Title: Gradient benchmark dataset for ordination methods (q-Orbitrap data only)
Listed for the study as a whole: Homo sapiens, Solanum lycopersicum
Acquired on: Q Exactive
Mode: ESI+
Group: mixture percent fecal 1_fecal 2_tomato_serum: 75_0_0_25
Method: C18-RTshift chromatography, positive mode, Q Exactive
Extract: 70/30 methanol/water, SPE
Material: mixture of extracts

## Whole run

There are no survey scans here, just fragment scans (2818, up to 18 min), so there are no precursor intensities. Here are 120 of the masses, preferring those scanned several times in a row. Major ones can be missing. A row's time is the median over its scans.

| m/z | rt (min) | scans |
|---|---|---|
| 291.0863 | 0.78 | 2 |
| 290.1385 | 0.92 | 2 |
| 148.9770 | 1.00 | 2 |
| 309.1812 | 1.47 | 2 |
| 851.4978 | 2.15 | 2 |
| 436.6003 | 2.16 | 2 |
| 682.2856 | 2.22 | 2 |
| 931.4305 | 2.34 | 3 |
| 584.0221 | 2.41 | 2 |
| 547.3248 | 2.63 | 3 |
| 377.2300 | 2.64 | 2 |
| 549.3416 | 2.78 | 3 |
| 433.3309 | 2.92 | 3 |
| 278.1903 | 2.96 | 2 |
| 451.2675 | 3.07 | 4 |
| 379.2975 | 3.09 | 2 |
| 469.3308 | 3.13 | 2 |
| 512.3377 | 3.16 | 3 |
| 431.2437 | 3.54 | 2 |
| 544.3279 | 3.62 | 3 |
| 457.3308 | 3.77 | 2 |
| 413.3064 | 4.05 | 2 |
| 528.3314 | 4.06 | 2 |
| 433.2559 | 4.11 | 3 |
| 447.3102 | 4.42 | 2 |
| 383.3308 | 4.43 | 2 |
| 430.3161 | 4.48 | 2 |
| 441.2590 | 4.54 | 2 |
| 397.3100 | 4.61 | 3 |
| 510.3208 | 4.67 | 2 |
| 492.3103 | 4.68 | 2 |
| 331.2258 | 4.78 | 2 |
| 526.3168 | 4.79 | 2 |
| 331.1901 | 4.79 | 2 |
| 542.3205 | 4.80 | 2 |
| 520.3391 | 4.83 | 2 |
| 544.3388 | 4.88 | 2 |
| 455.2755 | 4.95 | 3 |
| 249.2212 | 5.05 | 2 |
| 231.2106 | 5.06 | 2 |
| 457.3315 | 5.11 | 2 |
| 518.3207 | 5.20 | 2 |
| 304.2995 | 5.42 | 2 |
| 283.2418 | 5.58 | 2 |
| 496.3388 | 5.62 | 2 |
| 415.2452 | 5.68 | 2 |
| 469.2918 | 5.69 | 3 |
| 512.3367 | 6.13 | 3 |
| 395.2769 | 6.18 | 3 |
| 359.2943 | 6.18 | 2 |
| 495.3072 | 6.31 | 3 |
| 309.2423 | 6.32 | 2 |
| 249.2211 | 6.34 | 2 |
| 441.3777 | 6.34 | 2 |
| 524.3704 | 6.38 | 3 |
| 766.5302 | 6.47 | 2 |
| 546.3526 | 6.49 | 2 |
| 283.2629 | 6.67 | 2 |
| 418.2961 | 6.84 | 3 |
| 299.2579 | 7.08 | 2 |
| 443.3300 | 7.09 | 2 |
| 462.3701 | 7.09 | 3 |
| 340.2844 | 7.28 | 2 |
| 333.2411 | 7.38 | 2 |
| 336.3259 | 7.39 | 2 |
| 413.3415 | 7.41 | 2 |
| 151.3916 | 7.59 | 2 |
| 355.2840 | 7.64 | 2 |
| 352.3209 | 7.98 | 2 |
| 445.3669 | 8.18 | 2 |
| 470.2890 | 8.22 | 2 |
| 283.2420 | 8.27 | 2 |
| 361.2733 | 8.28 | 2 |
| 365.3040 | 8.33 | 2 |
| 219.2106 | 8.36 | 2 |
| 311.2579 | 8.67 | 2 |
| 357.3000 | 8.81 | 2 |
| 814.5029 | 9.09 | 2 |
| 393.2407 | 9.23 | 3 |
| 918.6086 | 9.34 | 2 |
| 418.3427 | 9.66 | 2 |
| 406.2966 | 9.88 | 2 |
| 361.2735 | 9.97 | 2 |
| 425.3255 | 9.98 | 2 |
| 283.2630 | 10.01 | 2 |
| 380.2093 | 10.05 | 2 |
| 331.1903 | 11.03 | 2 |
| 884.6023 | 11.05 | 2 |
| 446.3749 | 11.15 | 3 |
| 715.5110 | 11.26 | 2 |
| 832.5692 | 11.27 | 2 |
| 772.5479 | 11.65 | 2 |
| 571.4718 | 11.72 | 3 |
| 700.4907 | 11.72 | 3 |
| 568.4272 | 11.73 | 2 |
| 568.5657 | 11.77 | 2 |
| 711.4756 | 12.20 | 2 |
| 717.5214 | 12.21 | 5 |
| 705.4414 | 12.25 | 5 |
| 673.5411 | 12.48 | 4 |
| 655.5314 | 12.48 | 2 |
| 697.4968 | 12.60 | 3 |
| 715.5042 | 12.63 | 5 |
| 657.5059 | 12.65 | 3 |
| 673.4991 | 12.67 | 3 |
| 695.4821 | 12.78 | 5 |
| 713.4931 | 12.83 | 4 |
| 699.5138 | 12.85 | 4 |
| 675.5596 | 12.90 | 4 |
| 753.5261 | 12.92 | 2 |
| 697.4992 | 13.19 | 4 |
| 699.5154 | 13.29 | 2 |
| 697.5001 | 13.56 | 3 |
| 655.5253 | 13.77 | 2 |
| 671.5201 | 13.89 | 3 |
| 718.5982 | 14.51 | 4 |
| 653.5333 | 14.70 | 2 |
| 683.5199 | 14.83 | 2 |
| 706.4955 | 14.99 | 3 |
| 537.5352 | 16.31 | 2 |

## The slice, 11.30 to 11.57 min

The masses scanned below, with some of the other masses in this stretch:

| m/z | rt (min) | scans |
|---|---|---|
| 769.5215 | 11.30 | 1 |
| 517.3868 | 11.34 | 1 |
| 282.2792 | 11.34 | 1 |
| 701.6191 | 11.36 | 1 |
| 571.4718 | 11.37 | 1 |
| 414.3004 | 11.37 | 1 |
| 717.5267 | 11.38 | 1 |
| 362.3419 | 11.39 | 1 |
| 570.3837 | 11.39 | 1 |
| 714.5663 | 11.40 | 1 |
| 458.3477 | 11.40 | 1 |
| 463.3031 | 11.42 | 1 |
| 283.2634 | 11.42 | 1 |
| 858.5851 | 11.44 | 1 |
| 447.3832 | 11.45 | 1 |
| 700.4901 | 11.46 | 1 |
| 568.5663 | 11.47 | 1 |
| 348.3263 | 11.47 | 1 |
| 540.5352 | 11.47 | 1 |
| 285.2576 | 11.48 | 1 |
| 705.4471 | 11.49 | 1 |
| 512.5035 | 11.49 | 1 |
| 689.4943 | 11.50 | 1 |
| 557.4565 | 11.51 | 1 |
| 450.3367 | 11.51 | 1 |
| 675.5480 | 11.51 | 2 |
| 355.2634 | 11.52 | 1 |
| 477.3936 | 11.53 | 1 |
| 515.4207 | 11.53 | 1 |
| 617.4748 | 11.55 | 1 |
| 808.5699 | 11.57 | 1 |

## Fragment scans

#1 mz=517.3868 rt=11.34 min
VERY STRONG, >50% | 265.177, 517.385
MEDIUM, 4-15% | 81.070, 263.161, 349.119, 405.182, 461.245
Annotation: Tentative composition C30H54NaO5+. Confidence 0.50.
Fragment ions:
  81.070 C6H9+
  263.161 C14H24NaO3+
  265.177 C14H26NaO3+
  517.385 precursor

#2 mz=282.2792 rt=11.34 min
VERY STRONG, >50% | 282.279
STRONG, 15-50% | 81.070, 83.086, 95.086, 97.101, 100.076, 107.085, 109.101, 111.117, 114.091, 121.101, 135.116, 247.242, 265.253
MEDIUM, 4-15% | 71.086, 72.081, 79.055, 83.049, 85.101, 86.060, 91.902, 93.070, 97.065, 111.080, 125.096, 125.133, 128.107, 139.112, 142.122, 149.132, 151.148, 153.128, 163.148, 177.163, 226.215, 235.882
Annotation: Composition C18H36NO+; not identified further. Confidence 1.00. Class: Fatty Acyls.
Fragment ions:
  71.086 C5H11+
  72.081 C4H10N+
  79.055 C6H7+
  81.070 C6H9+
  83.049 C5H7O+ (C13H29N lost)
  83.086 C6H11+ (C12H25NO lost)
  85.101 C6H13+ (C12H23NO lost)
  86.060 C4H8NO+ (C14H28 lost)
  93.070 C7H9+
  95.086 C7H11+ (C11H25NO lost)
  97.065 C6H9O+ (C12H27N lost)
  97.101 C7H13+ (C11H23NO lost)
  100.076 C5H10NO+ (C13H26 lost)
  107.085 C8H11+
  109.101 C8H13+ (C10H23NO lost)
  111.080 C7H11O+ (C11H25N lost)
  111.117 C8H15+ (C10H21NO lost)
  114.091 C6H12NO+ (C12H24 lost)
  125.096 C8H13O+ (C10H23N lost)
  125.133 C9H17+ (C9H19NO lost)
  128.107 C7H14NO+ (C11H22 lost)
  139.112 C9H15O+ (C9H21N lost)
  142.122 C8H16NO+ (C10H20 lost)
  149.132 C11H17+
  151.148 C11H19+ (C7H17NO lost)
  153.128 C10H17O+ (C8H19N lost)
  226.215 C14H28NO+ (C4H8 lost)
  247.242 C18H31+ (H2O + NH3 lost)
  265.253 C18H33O+ (NH3 lost)
  282.279 precursor

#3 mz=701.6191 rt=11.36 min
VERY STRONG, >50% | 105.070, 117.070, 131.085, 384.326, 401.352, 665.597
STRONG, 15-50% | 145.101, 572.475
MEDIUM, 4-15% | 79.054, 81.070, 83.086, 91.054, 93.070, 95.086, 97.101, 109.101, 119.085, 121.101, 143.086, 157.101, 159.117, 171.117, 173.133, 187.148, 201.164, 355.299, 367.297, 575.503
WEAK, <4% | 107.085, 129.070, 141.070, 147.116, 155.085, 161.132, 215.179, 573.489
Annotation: Tentative composition C44H81N2O4+. Confidence 0.67.
Fragment ions:
  79.054 C6H7+
  81.070 C6H9+
  83.086 C6H11+
  91.054 C7H7+
  93.070 C7H9+
  95.086 C7H11+
  97.101 C7H13+
  105.070 C8H9+
  109.101 C8H13+
  117.070 C9H9+
  119.085 C9H11+
  131.085 C10H11+
  143.086 C11H11+
  145.101 C11H13+
  157.101 C12H13+
  159.117 C12H15+
  171.117 C13H15+
  173.133 C13H17+
  187.148 C14H19+
  201.164 C15H21+
  355.299 C25H39O+
  384.326 C26H42NO+
  401.352 C26H45N2O+
  575.503 C37H67O4+ (C7H14N2 lost)
  665.597 C44H77N2O2+ (2 H2O lost)
Ranked candidates for C44H80N2O4 [M+H]+:
  CCCCCCC(O)CCCCCCCCCCC(=O)NCc1cccc(CNC(=O)CCCCCCCCCCC(O)CCCCCC)c1: 0.48
  none of these: 0.52

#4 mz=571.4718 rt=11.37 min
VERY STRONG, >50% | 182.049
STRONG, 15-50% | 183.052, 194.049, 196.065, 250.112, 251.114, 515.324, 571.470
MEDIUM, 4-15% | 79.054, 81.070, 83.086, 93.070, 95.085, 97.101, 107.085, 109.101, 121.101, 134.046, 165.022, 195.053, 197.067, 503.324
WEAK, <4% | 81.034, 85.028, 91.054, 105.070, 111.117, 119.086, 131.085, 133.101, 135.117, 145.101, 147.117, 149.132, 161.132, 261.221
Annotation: Low-mass fragments fit 107.085 C8H11+, 97.101 C7H13+, 95.085 C7H11+, 93.070 C7H9+, 83.086 C6H11+, 81.070 C6H9+, 79.054 C6H7+. No formula scored well. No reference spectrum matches.

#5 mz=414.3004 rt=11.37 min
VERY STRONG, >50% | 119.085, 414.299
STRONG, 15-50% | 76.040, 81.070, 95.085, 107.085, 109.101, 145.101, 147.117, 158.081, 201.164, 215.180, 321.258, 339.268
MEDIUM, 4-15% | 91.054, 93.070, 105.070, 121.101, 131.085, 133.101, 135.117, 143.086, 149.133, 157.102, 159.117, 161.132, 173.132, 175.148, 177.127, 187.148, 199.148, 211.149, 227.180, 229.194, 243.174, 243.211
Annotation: Composition C26H40NO3+; not identified further. Confidence 1.00.
Fragment ions:
  76.040 C2H6NO2+
  81.070 C6H9+
  91.054 C7H7+
  93.070 C7H9+
  95.085 C7H11+
  105.070 C8H9+
  107.085 C8H11+
  109.101 C8H13+
  119.085 C9H11+
  131.085 C10H11+
  143.086 C11H11+
  145.101 C11H13+
  147.117 C11H15+
  149.133 C11H17+
  157.102 C12H13+
  158.081 C7H12NO3+
  159.117 C12H15+
  161.132 C12H17+
  173.132 C13H17+
  175.148 C13H19+
  177.127 C12H17O+
  187.148 C14H19+
  199.148 C15H19+
  201.164 C15H21+
  211.149 C16H19+
  215.180 C16H23+ (C10H17NO3 lost)
  227.180 C17H23+ (C9H17NO3 lost)
  229.194 C17H25+ (C9H15NO3 lost)
  243.174 C17H23O+ (C9H17NO2 lost)
  243.211 C18H27+ (C8H13NO3 lost)
  321.258 C24H33+ (C2H7NO3 lost)
  339.268 C24H35O+ (C2H5NO2 lost)
  414.299 precursor

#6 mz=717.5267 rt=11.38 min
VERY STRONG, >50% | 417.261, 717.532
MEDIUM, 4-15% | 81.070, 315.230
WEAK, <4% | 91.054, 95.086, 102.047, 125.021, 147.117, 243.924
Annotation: Low-mass fragments fit 147.117 C11H15+, 95.086 C7H11+, 91.054 C7H7+, 81.070 C6H9+. Tentative formulas, best first: C41H74NaO8+, score 0.30. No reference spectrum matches.

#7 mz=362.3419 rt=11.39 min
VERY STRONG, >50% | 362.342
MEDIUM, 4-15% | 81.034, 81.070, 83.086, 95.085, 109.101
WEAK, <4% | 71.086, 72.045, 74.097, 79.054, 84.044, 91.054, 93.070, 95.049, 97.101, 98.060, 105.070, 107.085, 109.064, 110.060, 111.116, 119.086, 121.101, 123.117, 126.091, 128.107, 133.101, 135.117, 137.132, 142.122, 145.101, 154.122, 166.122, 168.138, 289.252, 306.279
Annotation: Likely formula C24H43NO ([M+H]+, ion C24H44NO+). Confidence 0.98.
Fragment ions:
  71.086 C5H11+
  72.045 C3H6NO+
  74.097 C4H12N+
  79.054 C6H7+
  81.034 C5H5O+
  81.070 C6H9+
  83.086 C6H11+
  84.044 C4H6NO+
  91.054 C7H7+
  93.070 C7H9+
  95.049 C6H7O+
  95.085 C7H11+
  97.101 C7H13+
  98.060 C5H8NO+
  105.070 C8H9+
  107.085 C8H11+
  109.064 C7H9O+
  109.101 C8H13+
  110.060 C6H8NO+
  111.116 C8H15+
  119.086 C9H11+
  126.091 C7H12NO+
  128.107 C7H14NO+
  137.132 C10H17+
  142.122 C8H16NO+
  145.101 C11H13+
  154.122 C9H16NO+
  166.122 C10H16NO+ (C14H28 lost)
  168.138 C10H18NO+ (C14H26 lost)
  289.252 C20H33O+ (C4H11N lost)
  306.279 C20H36NO+ (C4H8 lost)
  362.342 precursor

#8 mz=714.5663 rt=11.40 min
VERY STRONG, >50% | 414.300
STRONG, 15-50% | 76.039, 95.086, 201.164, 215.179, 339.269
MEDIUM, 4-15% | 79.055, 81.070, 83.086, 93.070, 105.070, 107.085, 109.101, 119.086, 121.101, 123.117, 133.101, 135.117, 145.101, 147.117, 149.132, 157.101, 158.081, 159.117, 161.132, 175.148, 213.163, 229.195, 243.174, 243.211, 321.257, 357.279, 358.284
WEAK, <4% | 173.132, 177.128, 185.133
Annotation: Likely formula C44H75NO6 ([M+H]+, ion C44H76NO6+). Confidence 0.79.
Fragment ions:
  76.039 C2H6NO2+
  79.055 C6H7+
  81.070 C6H9+
  83.086 C6H11+
  93.070 C7H9+
  95.086 C7H11+
  105.070 C8H9+
  107.085 C8H11+
  109.101 C8H13+
  119.086 C9H11+
  145.101 C11H13+
  147.117 C11H15+
  149.132 C11H17+
  157.101 C12H13+
  158.081 C7H12NO3+
  159.117 C12H15+
  161.132 C12H17+
  175.148 C13H19+
  201.164 C15H21+
  213.163 C16H21+
  215.179 C16H23+
  229.195 C17H25+
  243.174 C17H23O+
  243.211 C18H27+
  321.257 C24H33+
  339.269 C24H35O+
  357.279 C24H37O2+
  414.300 C26H40NO3+
Ranked candidates for C44H75NO6 [M+H]+:
  CCCCCCCCC=CCCCCCCCC(=O)OC1CCC2(C)C(CCC3C2CC(O)C2(C)C(C(C)CCC(=O)NCC(=O)O)CCC32)C1 (in silico): 0.12
  CCCCCCCCC=CCCCCCCCC(=O)OC1CC2CC(O)CCC2(C)C2CCC3(C)C(C(C)CCC(=O)NCC(=O)O)CCC3C12 (in silico): 0.04
  none of these: 0.84

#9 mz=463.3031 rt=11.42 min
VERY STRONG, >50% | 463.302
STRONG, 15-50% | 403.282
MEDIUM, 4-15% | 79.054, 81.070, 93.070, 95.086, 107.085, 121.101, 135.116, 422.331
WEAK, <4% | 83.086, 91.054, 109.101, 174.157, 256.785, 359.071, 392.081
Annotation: Likely formula C25H44O6 ([M+Na]+, ion C25H44NaO6+). Confidence 0.90.
Fragment ions:
  79.054 C6H7+
  81.070 C6H9+
  83.086 C6H11+
  91.054 C7H7+
  93.070 C7H9+
  95.086 C7H11+
  107.085 C8H11+
  109.101 C8H13+
  403.282 C23H40NaO4+ (C2H4O2 lost)
  463.302 precursor

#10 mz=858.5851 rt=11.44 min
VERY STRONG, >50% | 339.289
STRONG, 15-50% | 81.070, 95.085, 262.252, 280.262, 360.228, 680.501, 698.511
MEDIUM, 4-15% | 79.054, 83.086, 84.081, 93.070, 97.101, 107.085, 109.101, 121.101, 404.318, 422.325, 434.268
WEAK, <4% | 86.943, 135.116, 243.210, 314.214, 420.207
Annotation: Tentative composition C46H85NO11P+. Confidence 0.71.
Fragment ions:
  79.054 C6H7+
  81.070 C6H9+
  83.086 C6H11+
  84.081 C5H10N+
  93.070 C7H9+
  95.085 C7H11+
  97.101 C7H13+
  107.085 C8H11+
  109.101 C8H13+
  262.252 C18H32N+
  280.262 C18H34NO+
  339.289 C21H39O3+
  360.228 C18H35NO4P+
  422.325 C25H44NO4+
  680.501 C39H71NO6P+ (C7H14O5 lost)
  698.511 C39H73NO7P+ (C7H12O4 lost)
Ranked candidates for C46H84NO11P [M+H]+:
  CCCCCCCCC=CCCCCCCCC(=O)OCC(COP(=O)(O)OCCNC(=O)CCCC(=O)O)OC(=O)CCCCCCCC=CCCCCCCCC: 0.46
  none of these: 0.54

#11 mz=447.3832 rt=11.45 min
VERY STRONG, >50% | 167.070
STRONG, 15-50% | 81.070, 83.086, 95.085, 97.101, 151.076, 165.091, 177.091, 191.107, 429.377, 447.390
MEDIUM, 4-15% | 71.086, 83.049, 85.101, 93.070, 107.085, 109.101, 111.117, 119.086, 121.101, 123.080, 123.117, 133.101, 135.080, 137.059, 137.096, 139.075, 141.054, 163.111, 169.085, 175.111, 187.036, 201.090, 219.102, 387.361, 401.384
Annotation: Composition C29H51O3+; not identified further. Confidence 0.93.
Fragment ions:
  71.086 C5H11+
  81.070 C6H9+
  83.049 C5H7O+
  83.086 C6H11+
  85.101 C6H13+
  93.070 C7H9+
  95.085 C7H11+
  97.101 C7H13+
  107.085 C8H11+
  109.101 C8H13+
  111.117 C8H15+
  119.086 C9H11+
  123.080 C8H11O+
  135.080 C9H11O+
  137.059 C8H9O2+
  137.096 C9H13O+
  139.075 C8H11O2+
  141.054 C7H9O3+
  151.076 C9H11O2+
  163.111 C11H15O+
  165.091 C10H13O2+
  167.070 C9H11O3+
  175.111 C12H15O+
  177.091 C11H13O2+
  191.107 C12H15O2+
  387.361 C27H47O+ (C2H4O2 lost)
Ranked candidates for C29H50O3 [M+H]+:
  CC1=C(C)C(=O)C2(CCC(C)CCCC(C)CCCC(C)CCCC(C)C)OC2(C)C1=O: 0.13
  Tocopherylquinone, CC1=C(C)C(=O)C(CCC(C)(O)CCCC(C)CCCC(C)CCCC(C)C)=C(C)C1=O: 0.07
  CC1=C(C)C2=C(CCC(C)(CCCC(C)CCCC(C)CCCC(C)C)O2)C(C)(O)C1=O: 0.07
  CC1=C(C)C(C)(O)C(=O)C2=C1OC(C)(CCCC(C)CCCC(C)CCCC(C)C)CC2: 0.03
  none of these: 0.70

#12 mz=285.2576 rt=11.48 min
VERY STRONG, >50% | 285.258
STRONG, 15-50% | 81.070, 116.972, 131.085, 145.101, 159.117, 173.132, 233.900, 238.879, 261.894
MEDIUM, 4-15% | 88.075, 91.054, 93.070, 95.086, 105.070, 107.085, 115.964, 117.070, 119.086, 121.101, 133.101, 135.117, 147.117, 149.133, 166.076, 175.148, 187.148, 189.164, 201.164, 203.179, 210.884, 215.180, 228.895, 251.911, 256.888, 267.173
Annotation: Composition C21H33+; not identified further. Confidence 0.90.
Fragment ions:
  81.070 C6H9+
  91.054 C7H7+ (C14H26 lost)
  93.070 C7H9+ (C14H24 lost)
  95.086 C7H11+ (C14H22 lost)
  105.070 C8H9+ (C13H24 lost)
  107.085 C8H11+ (C13H22 lost)
  117.070 C9H9+ (C12H24 lost)
  119.086 C9H11+ (C12H22 lost)
  131.085 C10H11+ (C11H22 lost)
  145.101 C11H13+ (C10H20 lost)
  147.117 C11H15+ (C10H18 lost)
  149.133 C11H17+ (C10H16 lost)
  159.117 C12H15+ (C9H18 lost)
  173.132 C13H17+ (C8H16 lost)
  175.148 C13H19+ (C8H14 lost)
  187.148 C14H19+ (C7H14 lost)
  189.164 C14H21+ (C7H12 lost)
  201.164 C15H21+ (C6H12 lost)
  203.179 C15H23+ (C6H10 lost)
  215.180 C16H23+ (C5H10 lost)
  285.258 precursor

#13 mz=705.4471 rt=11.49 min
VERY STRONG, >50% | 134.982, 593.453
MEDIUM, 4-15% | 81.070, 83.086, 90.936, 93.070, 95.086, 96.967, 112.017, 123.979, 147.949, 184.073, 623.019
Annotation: Likely formula C38H67O8P ([M+Na]+, ion C38H67NaO8P+). Confidence 0.92.
Fragment ions:
  81.070 C6H9+
  83.086 C6H11+
  93.070 C7H9+
  95.086 C7H11+
  134.982 CH5NaO4P+
Ranked candidates for C38H67O8P [M+Na]+:
  CCC=CCC=CCC=CCCCCCCCC(=O)OC(COC(=O)CCCCCCCC=CCCCCCC)COP(=O)(O)OC: 0.23
  CCC=CCC=CCC=CCC=CCCC(=O)OC(COC(=O)CCCCCCCCCCCCCCCCC)COP(=O)(O)OC: 0.15
  CCC=CCC=CCC=CCCCCCCCCCC(=O)OC(COC(=O)CCCCCCCC=CCCCC)COP(=O)(O)OC: 0.10
  CCCCC=CCC=CCCCCCCCC(=O)OCC(COP(=O)(O)OC)OC(=O)CCCCCCCC=CCC=CCCCC: 0.05
  none of these: 0.47

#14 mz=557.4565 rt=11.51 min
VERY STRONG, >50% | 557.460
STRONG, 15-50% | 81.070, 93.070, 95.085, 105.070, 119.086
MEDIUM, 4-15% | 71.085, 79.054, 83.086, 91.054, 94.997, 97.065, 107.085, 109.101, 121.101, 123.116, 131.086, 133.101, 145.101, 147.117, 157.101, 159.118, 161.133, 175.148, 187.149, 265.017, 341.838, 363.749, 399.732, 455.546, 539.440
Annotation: Tentative formulas, best first: C36H61O4+, score 0.88. If C36H61O4+: fragment formulas: 187.149 C14H19+, 175.148 C13H19+, 161.133 C12H17+, 157.101 C12H13+, 147.117 C11H15+, 145.101 C11H13+, 131.086 C10H11+, 119.086 C9H11+, 109.101 C8H13+, 107.085 C8H11+, 105.070 C8H9+, 97.065 C6H9O+, 95.085 C7H11+, 93.070 C7H9+, 91.054 C7H7+, 83.086 C6H11+, 81.070 C6H9+, 79.054 C6H7+, 71.085 C5H11+. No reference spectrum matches.

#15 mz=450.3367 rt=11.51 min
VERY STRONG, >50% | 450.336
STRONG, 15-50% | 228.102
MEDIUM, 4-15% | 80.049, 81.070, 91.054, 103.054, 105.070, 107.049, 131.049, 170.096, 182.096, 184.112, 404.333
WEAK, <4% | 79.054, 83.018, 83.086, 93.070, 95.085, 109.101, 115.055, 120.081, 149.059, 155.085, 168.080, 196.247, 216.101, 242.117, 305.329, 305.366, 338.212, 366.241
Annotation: Composition C30H44NO2+; not identified further. Confidence 0.93.
Fragment ions:
  79.054 C6H7+
  80.049 C5H6N+
  81.070 C6H9+
  91.054 C7H7+
  95.085 C7H11+
  103.054 C8H7+
  105.070 C8H9+
  107.049 C7H7O+
  120.081 C8H10N+
  131.049 C9H7O+
  170.096 C12H12N+
  182.096 C13H12N+
  184.112 C13H14N+
  216.101 C13H14NO2+
  228.102 C14H14NO2+
  242.117 C15H16NO2+
  450.336 precursor

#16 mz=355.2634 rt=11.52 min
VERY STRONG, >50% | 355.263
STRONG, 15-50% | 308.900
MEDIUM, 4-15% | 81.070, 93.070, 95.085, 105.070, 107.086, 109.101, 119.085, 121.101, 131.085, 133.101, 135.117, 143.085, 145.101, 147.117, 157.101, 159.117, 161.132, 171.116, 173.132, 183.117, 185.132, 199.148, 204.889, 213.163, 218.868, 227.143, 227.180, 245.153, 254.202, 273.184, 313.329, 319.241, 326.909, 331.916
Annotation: Composition C24H35O2+; not identified further. Confidence 0.99.
Fragment ions:
  81.070 C6H9+
  93.070 C7H9+
  95.085 C7H11+
  105.070 C8H9+
  107.086 C8H11+
  109.101 C8H13+
  119.085 C9H11+
  131.085 C10H11+
  143.085 C11H11+
  145.101 C11H13+
  147.117 C11H15+
  157.101 C12H13+ (C12H22O2 lost)
  159.117 C12H15+ (C12H20O2 lost)
  161.132 C12H17+ (C12H18O2 lost)
  171.116 C13H15+ (C11H20O2 lost)
  173.132 C13H17+ (C11H18O2 lost)
  183.117 C14H15+ (C10H20O2 lost)
  185.132 C14H17+ (C10H18O2 lost)
  199.148 C15H19+ (C9H16O2 lost)
  213.163 C16H21+ (C8H14O2 lost)
  227.143 C16H19O+ (C8H16O lost)
  227.180 C17H23+ (C7H12O2 lost)
  245.153 C16H21O2+ (C8H14 lost)
  273.184 C18H25O2+ (C6H10 lost)
  319.241 C24H31+ (2 H2O lost)
  355.263 precursor

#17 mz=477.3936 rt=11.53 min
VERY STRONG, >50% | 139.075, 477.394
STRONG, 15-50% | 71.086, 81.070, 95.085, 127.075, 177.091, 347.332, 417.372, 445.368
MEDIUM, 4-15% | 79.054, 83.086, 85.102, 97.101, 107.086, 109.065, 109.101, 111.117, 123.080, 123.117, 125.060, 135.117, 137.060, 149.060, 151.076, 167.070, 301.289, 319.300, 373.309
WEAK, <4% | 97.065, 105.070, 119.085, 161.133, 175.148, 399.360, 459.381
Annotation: Composition C30H53O4+; not identified further. Confidence 0.99.
Fragment ions:
  71.086 C5H11+
  79.054 C6H7+
  81.070 C6H9+
  83.086 C6H11+
  85.102 C6H13+
  95.085 C7H11+
  97.101 C7H13+
  107.086 C8H11+
  109.065 C7H9O+
  109.101 C8H13+
  111.117 C8H15+
  123.080 C8H11O+
  125.060 C7H9O2+
  127.075 C7H11O2+
  137.060 C8H9O2+
  139.075 C8H11O2+
  149.060 C9H9O2+
  151.076 C9H11O2+
  167.070 C9H11O3+
  177.091 C11H13O2+
  301.289 C22H37+ (C8H16O4 lost)
  319.300 C22H39O+ (C8H14O3 lost)
  373.309 C25H41O2+ (C5H12O2 lost)
  417.372 C28H49O2+ (C2H4O2 lost)
  445.368 C29H49O3+ (CH4O lost)
  477.394 precursor

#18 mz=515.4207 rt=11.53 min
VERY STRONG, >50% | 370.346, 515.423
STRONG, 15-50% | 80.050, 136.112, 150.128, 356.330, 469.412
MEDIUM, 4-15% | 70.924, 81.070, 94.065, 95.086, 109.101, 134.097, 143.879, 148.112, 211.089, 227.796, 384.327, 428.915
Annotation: Composition C32H55N2O3+; not identified further. Confidence 0.93.
Fragment ions:
  80.050 C5H6N+
  81.070 C6H9+
  94.065 C6H8N+
  95.086 C7H11+
  109.101 C8H13+
  134.097 C9H12N+
  136.112 C9H14N+
  148.112 C10H14N+
  150.128 C10H16N+
  356.330 C25H42N+ (C7H13NO3 lost)
  370.346 C26H44N+ (C6H11NO3 lost)
  384.327 C26H42NO+ (C6H13NO2 lost)
  515.423 precursor

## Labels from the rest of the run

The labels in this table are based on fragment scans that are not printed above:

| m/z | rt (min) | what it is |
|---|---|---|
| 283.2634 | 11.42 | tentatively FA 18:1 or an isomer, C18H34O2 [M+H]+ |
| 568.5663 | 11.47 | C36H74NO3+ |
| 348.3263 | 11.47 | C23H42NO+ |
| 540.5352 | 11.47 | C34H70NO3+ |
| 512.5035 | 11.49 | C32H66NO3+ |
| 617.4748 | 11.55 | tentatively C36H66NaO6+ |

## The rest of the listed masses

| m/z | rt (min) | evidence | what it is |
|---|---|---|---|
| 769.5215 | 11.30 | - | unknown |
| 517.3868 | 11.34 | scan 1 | tentatively C30H54NaO5+ |
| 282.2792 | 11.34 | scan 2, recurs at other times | C18H36NO+ (perhaps background, or a peak's tail) |
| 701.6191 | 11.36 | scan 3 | tentatively C44H81N2O4+ |
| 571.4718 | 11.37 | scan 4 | unknown |
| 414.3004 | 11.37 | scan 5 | C26H40NO3+ |
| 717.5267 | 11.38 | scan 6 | unknown |
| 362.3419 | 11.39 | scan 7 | probably C24H43NO [M+H]+ |
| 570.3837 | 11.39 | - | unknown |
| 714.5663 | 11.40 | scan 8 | probably C44H75NO6 [M+H]+ |
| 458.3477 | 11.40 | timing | probably [M+NH4]+ of the molecule that gives 463.3031 (C25H44O6) |
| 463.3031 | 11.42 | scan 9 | probably C25H44O6 [M+Na]+ |
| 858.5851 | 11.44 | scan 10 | tentatively C46H85NO11P+ |
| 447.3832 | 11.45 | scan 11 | C29H51O3+ |
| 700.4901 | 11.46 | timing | probably [M+NH4]+ of the molecule that gives 705.4471 (C38H67O8P) |
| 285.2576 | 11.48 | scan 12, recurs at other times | C21H33+ (perhaps background, or a peak's tail) |
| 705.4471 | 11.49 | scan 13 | probably C38H67O8P [M+Na]+ |
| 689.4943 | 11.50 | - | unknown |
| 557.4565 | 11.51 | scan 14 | unknown |
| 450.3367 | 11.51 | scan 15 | C30H44NO2+ |
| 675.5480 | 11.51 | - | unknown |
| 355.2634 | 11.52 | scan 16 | C24H35O2+ |
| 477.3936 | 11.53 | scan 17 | C30H53O4+ |
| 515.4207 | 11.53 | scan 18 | C32H55N2O3+ |
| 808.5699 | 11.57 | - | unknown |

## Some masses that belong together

- At 11.42 min, 2 masses probably come from one molecule, C25H44O6: 463.3031 [M+Na]+ and 458.3477 [M+NH4]+.
- At 11.49 min, 2 masses probably come from one molecule, C38H67O8P: 705.4471 [M+Na]+ and 700.4901 [M+NH4]+.